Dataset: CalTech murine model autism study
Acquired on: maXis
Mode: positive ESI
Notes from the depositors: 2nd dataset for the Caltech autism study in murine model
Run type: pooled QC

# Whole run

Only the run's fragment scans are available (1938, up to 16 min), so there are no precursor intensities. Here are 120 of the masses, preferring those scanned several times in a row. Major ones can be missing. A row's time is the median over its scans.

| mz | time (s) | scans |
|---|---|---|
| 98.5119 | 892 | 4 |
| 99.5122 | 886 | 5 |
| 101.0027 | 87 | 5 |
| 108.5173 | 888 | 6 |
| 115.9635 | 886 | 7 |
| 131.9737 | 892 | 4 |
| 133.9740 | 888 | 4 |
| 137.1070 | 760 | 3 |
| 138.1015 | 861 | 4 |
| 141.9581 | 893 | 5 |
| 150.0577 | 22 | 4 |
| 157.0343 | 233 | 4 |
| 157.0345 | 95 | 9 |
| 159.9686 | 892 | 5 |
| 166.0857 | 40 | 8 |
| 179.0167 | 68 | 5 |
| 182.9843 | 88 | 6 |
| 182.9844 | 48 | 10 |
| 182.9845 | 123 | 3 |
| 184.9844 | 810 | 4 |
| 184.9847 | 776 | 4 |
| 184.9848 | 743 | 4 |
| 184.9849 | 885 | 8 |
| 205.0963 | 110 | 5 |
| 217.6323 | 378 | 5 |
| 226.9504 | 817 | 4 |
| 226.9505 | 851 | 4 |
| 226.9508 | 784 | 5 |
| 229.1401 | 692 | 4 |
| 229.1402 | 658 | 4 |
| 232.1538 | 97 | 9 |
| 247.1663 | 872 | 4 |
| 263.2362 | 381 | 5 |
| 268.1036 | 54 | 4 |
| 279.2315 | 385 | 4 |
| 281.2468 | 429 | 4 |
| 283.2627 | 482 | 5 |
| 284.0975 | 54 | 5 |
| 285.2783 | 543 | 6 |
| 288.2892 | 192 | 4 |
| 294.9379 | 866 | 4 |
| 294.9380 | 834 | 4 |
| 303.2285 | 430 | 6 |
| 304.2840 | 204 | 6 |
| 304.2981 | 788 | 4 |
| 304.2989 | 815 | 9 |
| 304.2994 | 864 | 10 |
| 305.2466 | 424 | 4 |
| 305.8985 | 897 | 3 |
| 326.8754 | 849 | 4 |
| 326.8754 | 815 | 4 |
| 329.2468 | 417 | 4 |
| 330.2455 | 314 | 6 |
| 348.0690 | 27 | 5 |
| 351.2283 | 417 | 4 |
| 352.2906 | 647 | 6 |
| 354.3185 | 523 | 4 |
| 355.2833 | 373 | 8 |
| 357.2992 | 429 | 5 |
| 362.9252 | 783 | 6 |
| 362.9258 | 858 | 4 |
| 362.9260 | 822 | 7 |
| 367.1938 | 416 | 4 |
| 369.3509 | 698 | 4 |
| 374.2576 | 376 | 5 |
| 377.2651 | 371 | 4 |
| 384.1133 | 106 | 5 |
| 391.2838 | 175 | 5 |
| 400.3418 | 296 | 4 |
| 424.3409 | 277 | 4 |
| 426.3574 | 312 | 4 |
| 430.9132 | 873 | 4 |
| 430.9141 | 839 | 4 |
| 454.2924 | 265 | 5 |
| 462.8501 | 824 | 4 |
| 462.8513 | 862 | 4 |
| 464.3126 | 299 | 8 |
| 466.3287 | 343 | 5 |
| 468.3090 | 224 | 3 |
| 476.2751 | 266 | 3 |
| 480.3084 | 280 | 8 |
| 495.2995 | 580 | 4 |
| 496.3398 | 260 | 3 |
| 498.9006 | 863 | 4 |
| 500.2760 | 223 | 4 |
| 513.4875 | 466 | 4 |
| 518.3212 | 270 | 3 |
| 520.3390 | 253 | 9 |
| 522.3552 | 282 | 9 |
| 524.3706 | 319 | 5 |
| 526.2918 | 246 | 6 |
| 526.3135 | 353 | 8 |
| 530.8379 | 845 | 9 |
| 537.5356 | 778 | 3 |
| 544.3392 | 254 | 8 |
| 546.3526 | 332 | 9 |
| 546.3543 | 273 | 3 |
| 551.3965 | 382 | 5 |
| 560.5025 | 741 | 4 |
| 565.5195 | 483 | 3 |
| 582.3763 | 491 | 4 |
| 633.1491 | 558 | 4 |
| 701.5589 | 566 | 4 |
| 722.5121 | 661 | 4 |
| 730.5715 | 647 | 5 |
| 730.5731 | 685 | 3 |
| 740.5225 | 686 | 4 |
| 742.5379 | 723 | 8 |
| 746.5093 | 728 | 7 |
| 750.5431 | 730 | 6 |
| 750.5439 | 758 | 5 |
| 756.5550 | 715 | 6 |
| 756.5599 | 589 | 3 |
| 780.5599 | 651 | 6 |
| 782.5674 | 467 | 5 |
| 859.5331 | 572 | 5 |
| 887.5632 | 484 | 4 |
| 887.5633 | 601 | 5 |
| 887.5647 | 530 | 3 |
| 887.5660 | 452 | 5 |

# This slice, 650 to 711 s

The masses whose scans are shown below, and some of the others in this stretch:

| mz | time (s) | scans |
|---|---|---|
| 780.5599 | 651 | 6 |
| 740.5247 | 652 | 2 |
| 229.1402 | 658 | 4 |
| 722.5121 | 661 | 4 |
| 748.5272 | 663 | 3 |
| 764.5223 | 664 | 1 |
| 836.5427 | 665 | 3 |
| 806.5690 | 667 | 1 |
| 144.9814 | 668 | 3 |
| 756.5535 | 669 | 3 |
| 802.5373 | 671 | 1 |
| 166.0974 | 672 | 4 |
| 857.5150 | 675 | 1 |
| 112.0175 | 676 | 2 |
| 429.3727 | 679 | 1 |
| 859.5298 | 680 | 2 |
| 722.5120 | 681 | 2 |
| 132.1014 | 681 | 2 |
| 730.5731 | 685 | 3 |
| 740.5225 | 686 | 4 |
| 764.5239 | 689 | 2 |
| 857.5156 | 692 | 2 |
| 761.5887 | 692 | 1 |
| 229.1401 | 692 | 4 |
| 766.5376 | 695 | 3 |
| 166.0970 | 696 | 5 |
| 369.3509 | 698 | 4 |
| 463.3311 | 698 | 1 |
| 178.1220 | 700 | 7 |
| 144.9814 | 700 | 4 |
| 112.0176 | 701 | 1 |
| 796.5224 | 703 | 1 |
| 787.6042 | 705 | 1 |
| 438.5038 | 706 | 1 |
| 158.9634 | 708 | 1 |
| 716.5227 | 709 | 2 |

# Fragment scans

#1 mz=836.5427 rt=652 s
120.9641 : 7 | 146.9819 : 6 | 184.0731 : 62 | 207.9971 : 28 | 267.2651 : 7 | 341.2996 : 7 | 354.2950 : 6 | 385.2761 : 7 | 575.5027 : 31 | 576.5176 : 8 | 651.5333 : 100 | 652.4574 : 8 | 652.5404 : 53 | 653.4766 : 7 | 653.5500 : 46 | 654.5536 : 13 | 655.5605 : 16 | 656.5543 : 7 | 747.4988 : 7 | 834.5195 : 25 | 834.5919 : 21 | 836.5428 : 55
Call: C46H79NO10P+; most likely C46H78NO10P as [M+H]+. No structure assigned. Estimated probability 0.94. Class: Glycerophospholipids.
Fragment ions: 184.0731 C5H15NO4P+ | 575.5027 C37H67O4+ | 576.5176 C33H70NO6+ | 652.5404 C39H75NO4P+ | 653.5500 C43H73O4+ | 836.5428 C46H79NO10P+ precursor

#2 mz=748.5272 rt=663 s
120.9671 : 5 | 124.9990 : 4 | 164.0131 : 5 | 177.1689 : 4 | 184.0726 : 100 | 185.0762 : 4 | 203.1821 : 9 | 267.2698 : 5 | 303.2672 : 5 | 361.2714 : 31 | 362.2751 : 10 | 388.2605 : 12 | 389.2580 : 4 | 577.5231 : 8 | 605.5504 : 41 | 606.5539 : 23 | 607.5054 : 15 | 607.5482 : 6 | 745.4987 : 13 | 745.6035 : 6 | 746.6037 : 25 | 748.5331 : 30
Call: Best ion formula, uncertain: C43H75NO7P+. Estimated probability 0.75. Class: Glycerophospholipids.
Fragment ions: 120.9671 C2H2O4P+ | 184.0726 C5H15NO4P+ | 267.2698 C18H35O+ | 303.2672 C21H35O+ | 361.2714 C23H37O3+ | 605.5504 C39H73O4+ | 607.5482 C42H71O2+ | 748.5331 C43H75NO7P+ precursor

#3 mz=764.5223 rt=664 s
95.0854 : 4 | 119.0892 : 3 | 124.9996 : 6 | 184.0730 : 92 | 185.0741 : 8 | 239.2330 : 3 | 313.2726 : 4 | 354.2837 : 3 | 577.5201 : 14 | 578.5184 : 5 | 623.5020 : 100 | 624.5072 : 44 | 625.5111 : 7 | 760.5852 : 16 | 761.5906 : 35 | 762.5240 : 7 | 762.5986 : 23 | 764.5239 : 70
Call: Composition C43H75NO8P+; not identified further. Estimated probability 0.99. Class: Glycerophospholipids.
Fragment ions: 124.9996 C2H6O4P+ | 184.0730 C5H15NO4P+ | 313.2726 C19H37O3+ | 577.5201 C37H69O4+ | 623.5020 C41H67O4+ | 764.5239 C43H75NO8P+ precursor

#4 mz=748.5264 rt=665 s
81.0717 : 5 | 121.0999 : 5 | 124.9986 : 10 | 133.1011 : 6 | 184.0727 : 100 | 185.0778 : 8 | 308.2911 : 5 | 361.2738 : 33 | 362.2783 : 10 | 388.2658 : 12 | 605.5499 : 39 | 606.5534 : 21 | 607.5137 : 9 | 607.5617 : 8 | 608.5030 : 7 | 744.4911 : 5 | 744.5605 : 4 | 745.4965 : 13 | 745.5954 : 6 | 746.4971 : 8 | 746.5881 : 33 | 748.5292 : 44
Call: Best ion formula, uncertain: C43H75NO7P+. Estimated probability 0.65. Class: Glycerophospholipids.
Fragment ions: 121.0999 C9H13+ | 124.9986 C2H6O4P+ | 133.1011 C10H13+ | 184.0727 C5H15NO4P+ | 361.2738 C23H37O3+ | 605.5499 C39H73O4+ | 748.5292 C43H75NO7P+ precursor

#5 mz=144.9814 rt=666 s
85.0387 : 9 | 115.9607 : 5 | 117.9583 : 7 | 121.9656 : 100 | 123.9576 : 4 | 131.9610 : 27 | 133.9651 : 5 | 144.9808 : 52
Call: Best ion formula, uncertain: C2H7ClO3P+. A better scan would help confirm this. Much of the strong signal is not assigned to this ion.

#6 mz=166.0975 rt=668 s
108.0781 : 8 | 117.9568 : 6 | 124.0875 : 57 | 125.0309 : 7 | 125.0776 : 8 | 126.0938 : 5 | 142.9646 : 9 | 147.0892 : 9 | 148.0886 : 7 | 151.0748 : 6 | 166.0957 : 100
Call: Best ion formula, uncertain: C8H12N3O+. Estimated probability 0.51.
Fragment ions: 124.0875 C6H10N3+ loss of C2H2O | 166.0957 C8H12N3O+ precursor

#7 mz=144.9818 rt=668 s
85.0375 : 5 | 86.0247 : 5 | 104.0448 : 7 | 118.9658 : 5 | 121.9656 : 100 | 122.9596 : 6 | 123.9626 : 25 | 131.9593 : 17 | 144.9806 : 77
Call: Reads as inorganic or metal-containing ion. Estimated probability 0.80.

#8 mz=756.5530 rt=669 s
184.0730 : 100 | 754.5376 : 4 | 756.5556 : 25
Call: Fragments are those of a phosphatidylcholine. Mass fits PC 34:3, C42H78NO8P, as [M+H]+.
Fragment ions: 184.0730 C5H15NO4P+ | 756.5556 C42H79NO8P+ precursor

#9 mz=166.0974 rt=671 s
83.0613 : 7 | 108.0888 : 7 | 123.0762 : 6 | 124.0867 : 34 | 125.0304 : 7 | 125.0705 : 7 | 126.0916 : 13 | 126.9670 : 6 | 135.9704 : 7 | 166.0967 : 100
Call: C8H12N3O+; most likely C8H11N3O as [M+H]+. No structure assigned. Estimated probability 0.83.
Chance of each structure for C8H11N3O [M+H]+: 1-(4,6-dimethyl-1,3,5-triazin-2-yl)propan-2-one, CC(=O)Cc1nc(C)nc(C)n1, p=0.08 | CC(=O)Nc1cc(C)cc(N)n1 (in silico), p=0.05 | something else, p=0.87
Fragment ions: 83.0613 C4H7N2+ loss of C4H5NO | 124.0867 C6H10N3+ loss of C2H2O | 125.0705 C6H9N2O+ loss of C2H3N | 126.0916 C7H12NO+ loss of CN2 | 166.0967 C8H12N3O+ precursor

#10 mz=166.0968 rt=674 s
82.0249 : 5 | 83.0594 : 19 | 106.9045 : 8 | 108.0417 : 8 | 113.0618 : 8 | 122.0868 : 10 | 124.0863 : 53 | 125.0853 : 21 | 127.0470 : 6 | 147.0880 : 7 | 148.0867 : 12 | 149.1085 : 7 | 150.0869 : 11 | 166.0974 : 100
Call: Composition C8H12N3O+; not identified further. A better scan would help confirm this.

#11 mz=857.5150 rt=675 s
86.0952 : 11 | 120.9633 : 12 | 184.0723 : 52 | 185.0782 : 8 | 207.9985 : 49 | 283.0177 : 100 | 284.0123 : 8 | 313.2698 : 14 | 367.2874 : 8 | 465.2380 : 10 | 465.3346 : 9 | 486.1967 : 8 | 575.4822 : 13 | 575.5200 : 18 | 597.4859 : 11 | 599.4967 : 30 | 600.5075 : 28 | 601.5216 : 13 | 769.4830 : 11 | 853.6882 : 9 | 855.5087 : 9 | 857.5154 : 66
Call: Small ions: 86.0952 C5H12N+. Formula: undetermined. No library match.

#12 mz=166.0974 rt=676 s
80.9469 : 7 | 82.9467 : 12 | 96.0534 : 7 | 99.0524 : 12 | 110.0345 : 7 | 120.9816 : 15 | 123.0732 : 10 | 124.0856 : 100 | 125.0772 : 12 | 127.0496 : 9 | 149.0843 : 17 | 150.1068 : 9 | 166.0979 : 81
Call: Best ion formula, uncertain: C8H12N3O+. A better scan would help confirm this. Estimated probability 0.71.
Chance of each structure for C8H11N3O [M+H]+: N-(4,6-dimethylpyrimidin-2-yl)acetamide, CC(=O)Nc1nc(C)cc(C)n1, p=0.22 | N-(2,4-diaminophenyl)acetamide, CC(=O)Nc1ccc(N)cc1N, p=0.03 | something else, p=0.75
Fragment ions: 110.0345 C4H4N3O+ loss of C4H8 | 124.0856 C6H10N3+ loss of C2H2O | 166.0979 C8H12N3O+ precursor

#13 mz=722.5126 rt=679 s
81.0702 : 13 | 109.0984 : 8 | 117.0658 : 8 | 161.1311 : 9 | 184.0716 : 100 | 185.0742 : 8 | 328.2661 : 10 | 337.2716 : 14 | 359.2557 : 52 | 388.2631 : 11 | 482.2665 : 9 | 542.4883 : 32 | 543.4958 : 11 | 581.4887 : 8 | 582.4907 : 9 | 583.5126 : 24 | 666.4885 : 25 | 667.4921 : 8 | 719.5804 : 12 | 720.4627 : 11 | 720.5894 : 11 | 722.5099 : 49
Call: Best ion formula, uncertain: C41H73NO7P+. Estimated probability 0.83. Class: Glycerophospholipids.
Fragment ions: 81.0702 C6H9+ | 161.1311 C12H17+ | 184.0716 C5H15NO4P+ | 337.2716 C21H37O3+ | 359.2557 C23H35O3+ | 482.2665 C25H41NO6P+ | 666.4885 C38H69NO6P+ loss of C3H4O | 722.5099 C41H73NO7P+ precursor

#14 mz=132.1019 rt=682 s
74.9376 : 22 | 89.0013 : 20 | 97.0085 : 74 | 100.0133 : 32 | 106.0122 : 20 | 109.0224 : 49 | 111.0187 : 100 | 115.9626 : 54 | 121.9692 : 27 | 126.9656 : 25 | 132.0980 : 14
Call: Best ion formula, uncertain: C6H14NO2+. Much of the strong signal is not assigned to this ion.

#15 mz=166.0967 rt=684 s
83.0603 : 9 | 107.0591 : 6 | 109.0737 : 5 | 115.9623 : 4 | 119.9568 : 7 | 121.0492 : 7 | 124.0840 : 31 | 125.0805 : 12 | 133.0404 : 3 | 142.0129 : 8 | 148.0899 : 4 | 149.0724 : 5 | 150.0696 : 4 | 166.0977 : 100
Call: Best ion formula, uncertain: C8H12N3O+. A better scan would help confirm this.

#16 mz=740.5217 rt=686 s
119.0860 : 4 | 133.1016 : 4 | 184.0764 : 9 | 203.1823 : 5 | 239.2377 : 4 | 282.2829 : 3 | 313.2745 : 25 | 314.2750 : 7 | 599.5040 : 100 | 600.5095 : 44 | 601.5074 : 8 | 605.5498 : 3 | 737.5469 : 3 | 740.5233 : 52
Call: Composition C41H75NO8P+; not identified further. Estimated probability 1.00. Class: Glycerophospholipids.
Fragment ions: 133.1016 C10H13+ | 184.0764 C12H10NO+ | 313.2745 C19H37O3+ | 599.5040 C39H67O4+ | 740.5233 C41H75NO8P+ precursor

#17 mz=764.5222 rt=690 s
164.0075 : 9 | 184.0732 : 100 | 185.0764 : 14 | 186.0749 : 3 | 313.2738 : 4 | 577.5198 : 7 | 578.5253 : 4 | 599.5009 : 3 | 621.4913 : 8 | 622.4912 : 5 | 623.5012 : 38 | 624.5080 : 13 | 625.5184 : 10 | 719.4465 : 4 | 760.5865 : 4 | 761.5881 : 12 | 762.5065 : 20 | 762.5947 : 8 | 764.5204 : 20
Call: Composition C43H75NO8P+; not identified further. Estimated probability 0.99. Class: Glycerophospholipids.
Fragment ions: 184.0732 C5H15NO4P+ | 313.2738 C19H37O3+ | 577.5198 C37H69O4+ | 621.4913 C41H65O4+ | 623.5012 C41H67O4+ | 624.5080 C37H71NO4P+ | 625.5184 C41H69O4+ | 764.5204 C43H75NO8P+ precursor

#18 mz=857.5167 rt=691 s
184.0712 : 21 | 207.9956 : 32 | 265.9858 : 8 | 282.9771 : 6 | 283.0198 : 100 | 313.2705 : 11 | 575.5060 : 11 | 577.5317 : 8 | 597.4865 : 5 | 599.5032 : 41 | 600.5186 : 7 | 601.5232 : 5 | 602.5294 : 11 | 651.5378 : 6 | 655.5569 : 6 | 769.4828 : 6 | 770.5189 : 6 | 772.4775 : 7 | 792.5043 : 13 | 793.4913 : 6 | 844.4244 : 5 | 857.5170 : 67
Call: Likely the lipid PI 34:2 (C43H79O13P, [M+Na]+). Estimated probability 0.72.
Fragment ions: 313.2705 C19H37O3+ | 575.5060 C37H67O4+ | 651.5378 C36H75O9+ | 793.4913 C42H75NaO10P+ loss of CH2O2 + H2O | 857.5170 C43H79NaO13P+ precursor

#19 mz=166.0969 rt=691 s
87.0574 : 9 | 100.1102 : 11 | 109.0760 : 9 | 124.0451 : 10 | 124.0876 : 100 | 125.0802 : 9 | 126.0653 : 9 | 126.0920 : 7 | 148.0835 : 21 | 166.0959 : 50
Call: Best ion formula, uncertain: C8H12N3O+. Estimated probability 0.53.
Fragment ions: 109.0760 C6H9N2+ loss of C2H3NO | 124.0876 C6H10N3+ loss of C2H2O | 126.0653 C5H8N3O+ loss of C3H4 | 166.0959 C8H12N3O+ precursor

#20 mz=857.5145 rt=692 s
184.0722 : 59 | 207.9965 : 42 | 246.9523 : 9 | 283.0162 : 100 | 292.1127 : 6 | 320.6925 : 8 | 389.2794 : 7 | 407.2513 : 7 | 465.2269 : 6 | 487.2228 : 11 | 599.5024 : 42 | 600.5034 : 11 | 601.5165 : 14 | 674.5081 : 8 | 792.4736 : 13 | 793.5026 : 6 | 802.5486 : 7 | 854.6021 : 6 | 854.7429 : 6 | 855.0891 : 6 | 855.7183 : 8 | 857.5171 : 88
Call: Formula: undetermined. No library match.

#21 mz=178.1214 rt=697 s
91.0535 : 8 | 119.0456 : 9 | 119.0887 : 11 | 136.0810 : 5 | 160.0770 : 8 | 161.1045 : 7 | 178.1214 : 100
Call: Composition C11H16NO+; not identified further. A better scan would help confirm this.

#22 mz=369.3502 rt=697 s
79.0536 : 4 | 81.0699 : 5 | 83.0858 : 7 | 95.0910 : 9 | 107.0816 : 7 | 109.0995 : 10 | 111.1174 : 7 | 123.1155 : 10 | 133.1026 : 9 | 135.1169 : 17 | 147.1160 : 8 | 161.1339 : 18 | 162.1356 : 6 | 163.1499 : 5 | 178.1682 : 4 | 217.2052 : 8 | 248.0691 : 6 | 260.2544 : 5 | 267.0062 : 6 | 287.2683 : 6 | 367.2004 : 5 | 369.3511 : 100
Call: Best ion formula, uncertain: C27H45+.

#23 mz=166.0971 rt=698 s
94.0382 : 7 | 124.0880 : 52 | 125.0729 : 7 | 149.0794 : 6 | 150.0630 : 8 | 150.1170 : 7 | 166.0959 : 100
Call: Best ion formula, uncertain: C8H12N3O+. A better scan would help confirm this.

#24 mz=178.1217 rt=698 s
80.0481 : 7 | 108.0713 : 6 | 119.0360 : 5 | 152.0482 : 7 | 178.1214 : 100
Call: Best ion formula, uncertain: C11H16NO+. A better scan would help confirm this.

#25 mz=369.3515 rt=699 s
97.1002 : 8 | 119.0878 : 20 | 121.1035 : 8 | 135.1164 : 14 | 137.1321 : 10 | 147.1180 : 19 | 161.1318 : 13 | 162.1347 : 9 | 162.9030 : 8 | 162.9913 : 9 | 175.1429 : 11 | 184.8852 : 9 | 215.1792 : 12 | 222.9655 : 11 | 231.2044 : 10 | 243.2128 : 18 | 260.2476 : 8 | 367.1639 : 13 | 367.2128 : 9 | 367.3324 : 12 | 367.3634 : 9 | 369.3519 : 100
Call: Best ion formula, uncertain: C27H45+.

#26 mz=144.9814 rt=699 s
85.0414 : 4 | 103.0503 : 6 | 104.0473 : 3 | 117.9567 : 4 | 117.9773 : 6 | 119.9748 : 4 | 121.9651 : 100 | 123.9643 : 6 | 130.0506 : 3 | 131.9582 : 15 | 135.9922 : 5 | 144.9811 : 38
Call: Reads as inorganic or metal-containing ion. Estimated probability 0.80.

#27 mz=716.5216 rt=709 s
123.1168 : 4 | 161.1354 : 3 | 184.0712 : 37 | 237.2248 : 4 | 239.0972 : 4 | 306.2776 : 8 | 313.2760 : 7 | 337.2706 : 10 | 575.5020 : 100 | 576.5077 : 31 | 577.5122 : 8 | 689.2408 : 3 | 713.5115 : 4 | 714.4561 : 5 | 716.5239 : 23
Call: Composition C39H75NO8P+; not identified further. Estimated probability 0.99. Class: Glycerophospholipids.
Fragment ions: 123.1168 C9H15+ | 306.2776 C20H36NO+ | 337.2706 C21H37O3+ | 575.5020 C37H67O4+ | 716.5239 C39H75NO8P+ precursor

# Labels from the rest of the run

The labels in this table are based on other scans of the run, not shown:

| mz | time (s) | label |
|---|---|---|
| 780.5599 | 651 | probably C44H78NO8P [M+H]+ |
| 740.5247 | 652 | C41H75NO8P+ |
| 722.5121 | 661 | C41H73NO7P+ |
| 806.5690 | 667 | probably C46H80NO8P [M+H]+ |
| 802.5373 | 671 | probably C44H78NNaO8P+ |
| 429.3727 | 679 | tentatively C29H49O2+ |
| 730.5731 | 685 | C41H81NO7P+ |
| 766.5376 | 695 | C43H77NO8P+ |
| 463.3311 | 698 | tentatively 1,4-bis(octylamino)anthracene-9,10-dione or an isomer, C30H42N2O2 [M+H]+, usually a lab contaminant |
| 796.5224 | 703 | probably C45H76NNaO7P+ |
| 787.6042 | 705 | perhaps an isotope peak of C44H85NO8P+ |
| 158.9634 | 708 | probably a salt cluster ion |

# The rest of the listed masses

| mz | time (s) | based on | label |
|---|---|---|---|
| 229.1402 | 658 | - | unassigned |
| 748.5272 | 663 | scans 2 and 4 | tentatively C43H75NO7P+ |
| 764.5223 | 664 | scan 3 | C43H75NO8P+ |
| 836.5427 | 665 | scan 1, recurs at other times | probably C46H78NO10P [M+H]+ (perhaps background, or a peak's tail) |
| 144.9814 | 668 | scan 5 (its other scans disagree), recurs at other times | tentatively C2H7ClO3P+ (the spectrum may be mixed) (perhaps background, or a peak's tail) |
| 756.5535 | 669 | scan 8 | PC 34:3, C42H78NO8P [M+H]+ |
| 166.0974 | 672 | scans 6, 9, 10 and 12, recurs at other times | probably C8H11N3O [M+H]+ (perhaps background, or a peak's tail) |
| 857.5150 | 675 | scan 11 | unassigned |
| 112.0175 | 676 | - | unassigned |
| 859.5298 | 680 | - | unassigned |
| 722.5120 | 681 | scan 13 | tentatively C41H73NO7P+ |
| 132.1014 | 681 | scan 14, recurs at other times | tentatively C6H14NO2+ (the spectrum may be mixed) (perhaps background, or a peak's tail) |
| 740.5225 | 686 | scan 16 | C41H75NO8P+ |
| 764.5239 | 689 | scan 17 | C43H75NO8P+ |
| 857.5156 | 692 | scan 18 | likely PI 34:2, C43H79O13P [M+Na]+ |
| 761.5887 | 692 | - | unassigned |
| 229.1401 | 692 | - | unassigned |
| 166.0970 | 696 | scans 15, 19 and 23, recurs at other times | tentatively C8H12N3O+ (perhaps background, or a peak's tail) |
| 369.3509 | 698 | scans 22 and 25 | tentatively C27H45+ |
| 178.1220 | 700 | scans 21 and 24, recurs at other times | probably C11H16NO+ (perhaps background, or a peak's tail) |
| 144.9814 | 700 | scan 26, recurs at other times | probably an inorganic or metal-containing ion (perhaps background, or a peak's tail) |
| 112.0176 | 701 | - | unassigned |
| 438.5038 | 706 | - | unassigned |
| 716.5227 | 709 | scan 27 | C39H75NO8P+ |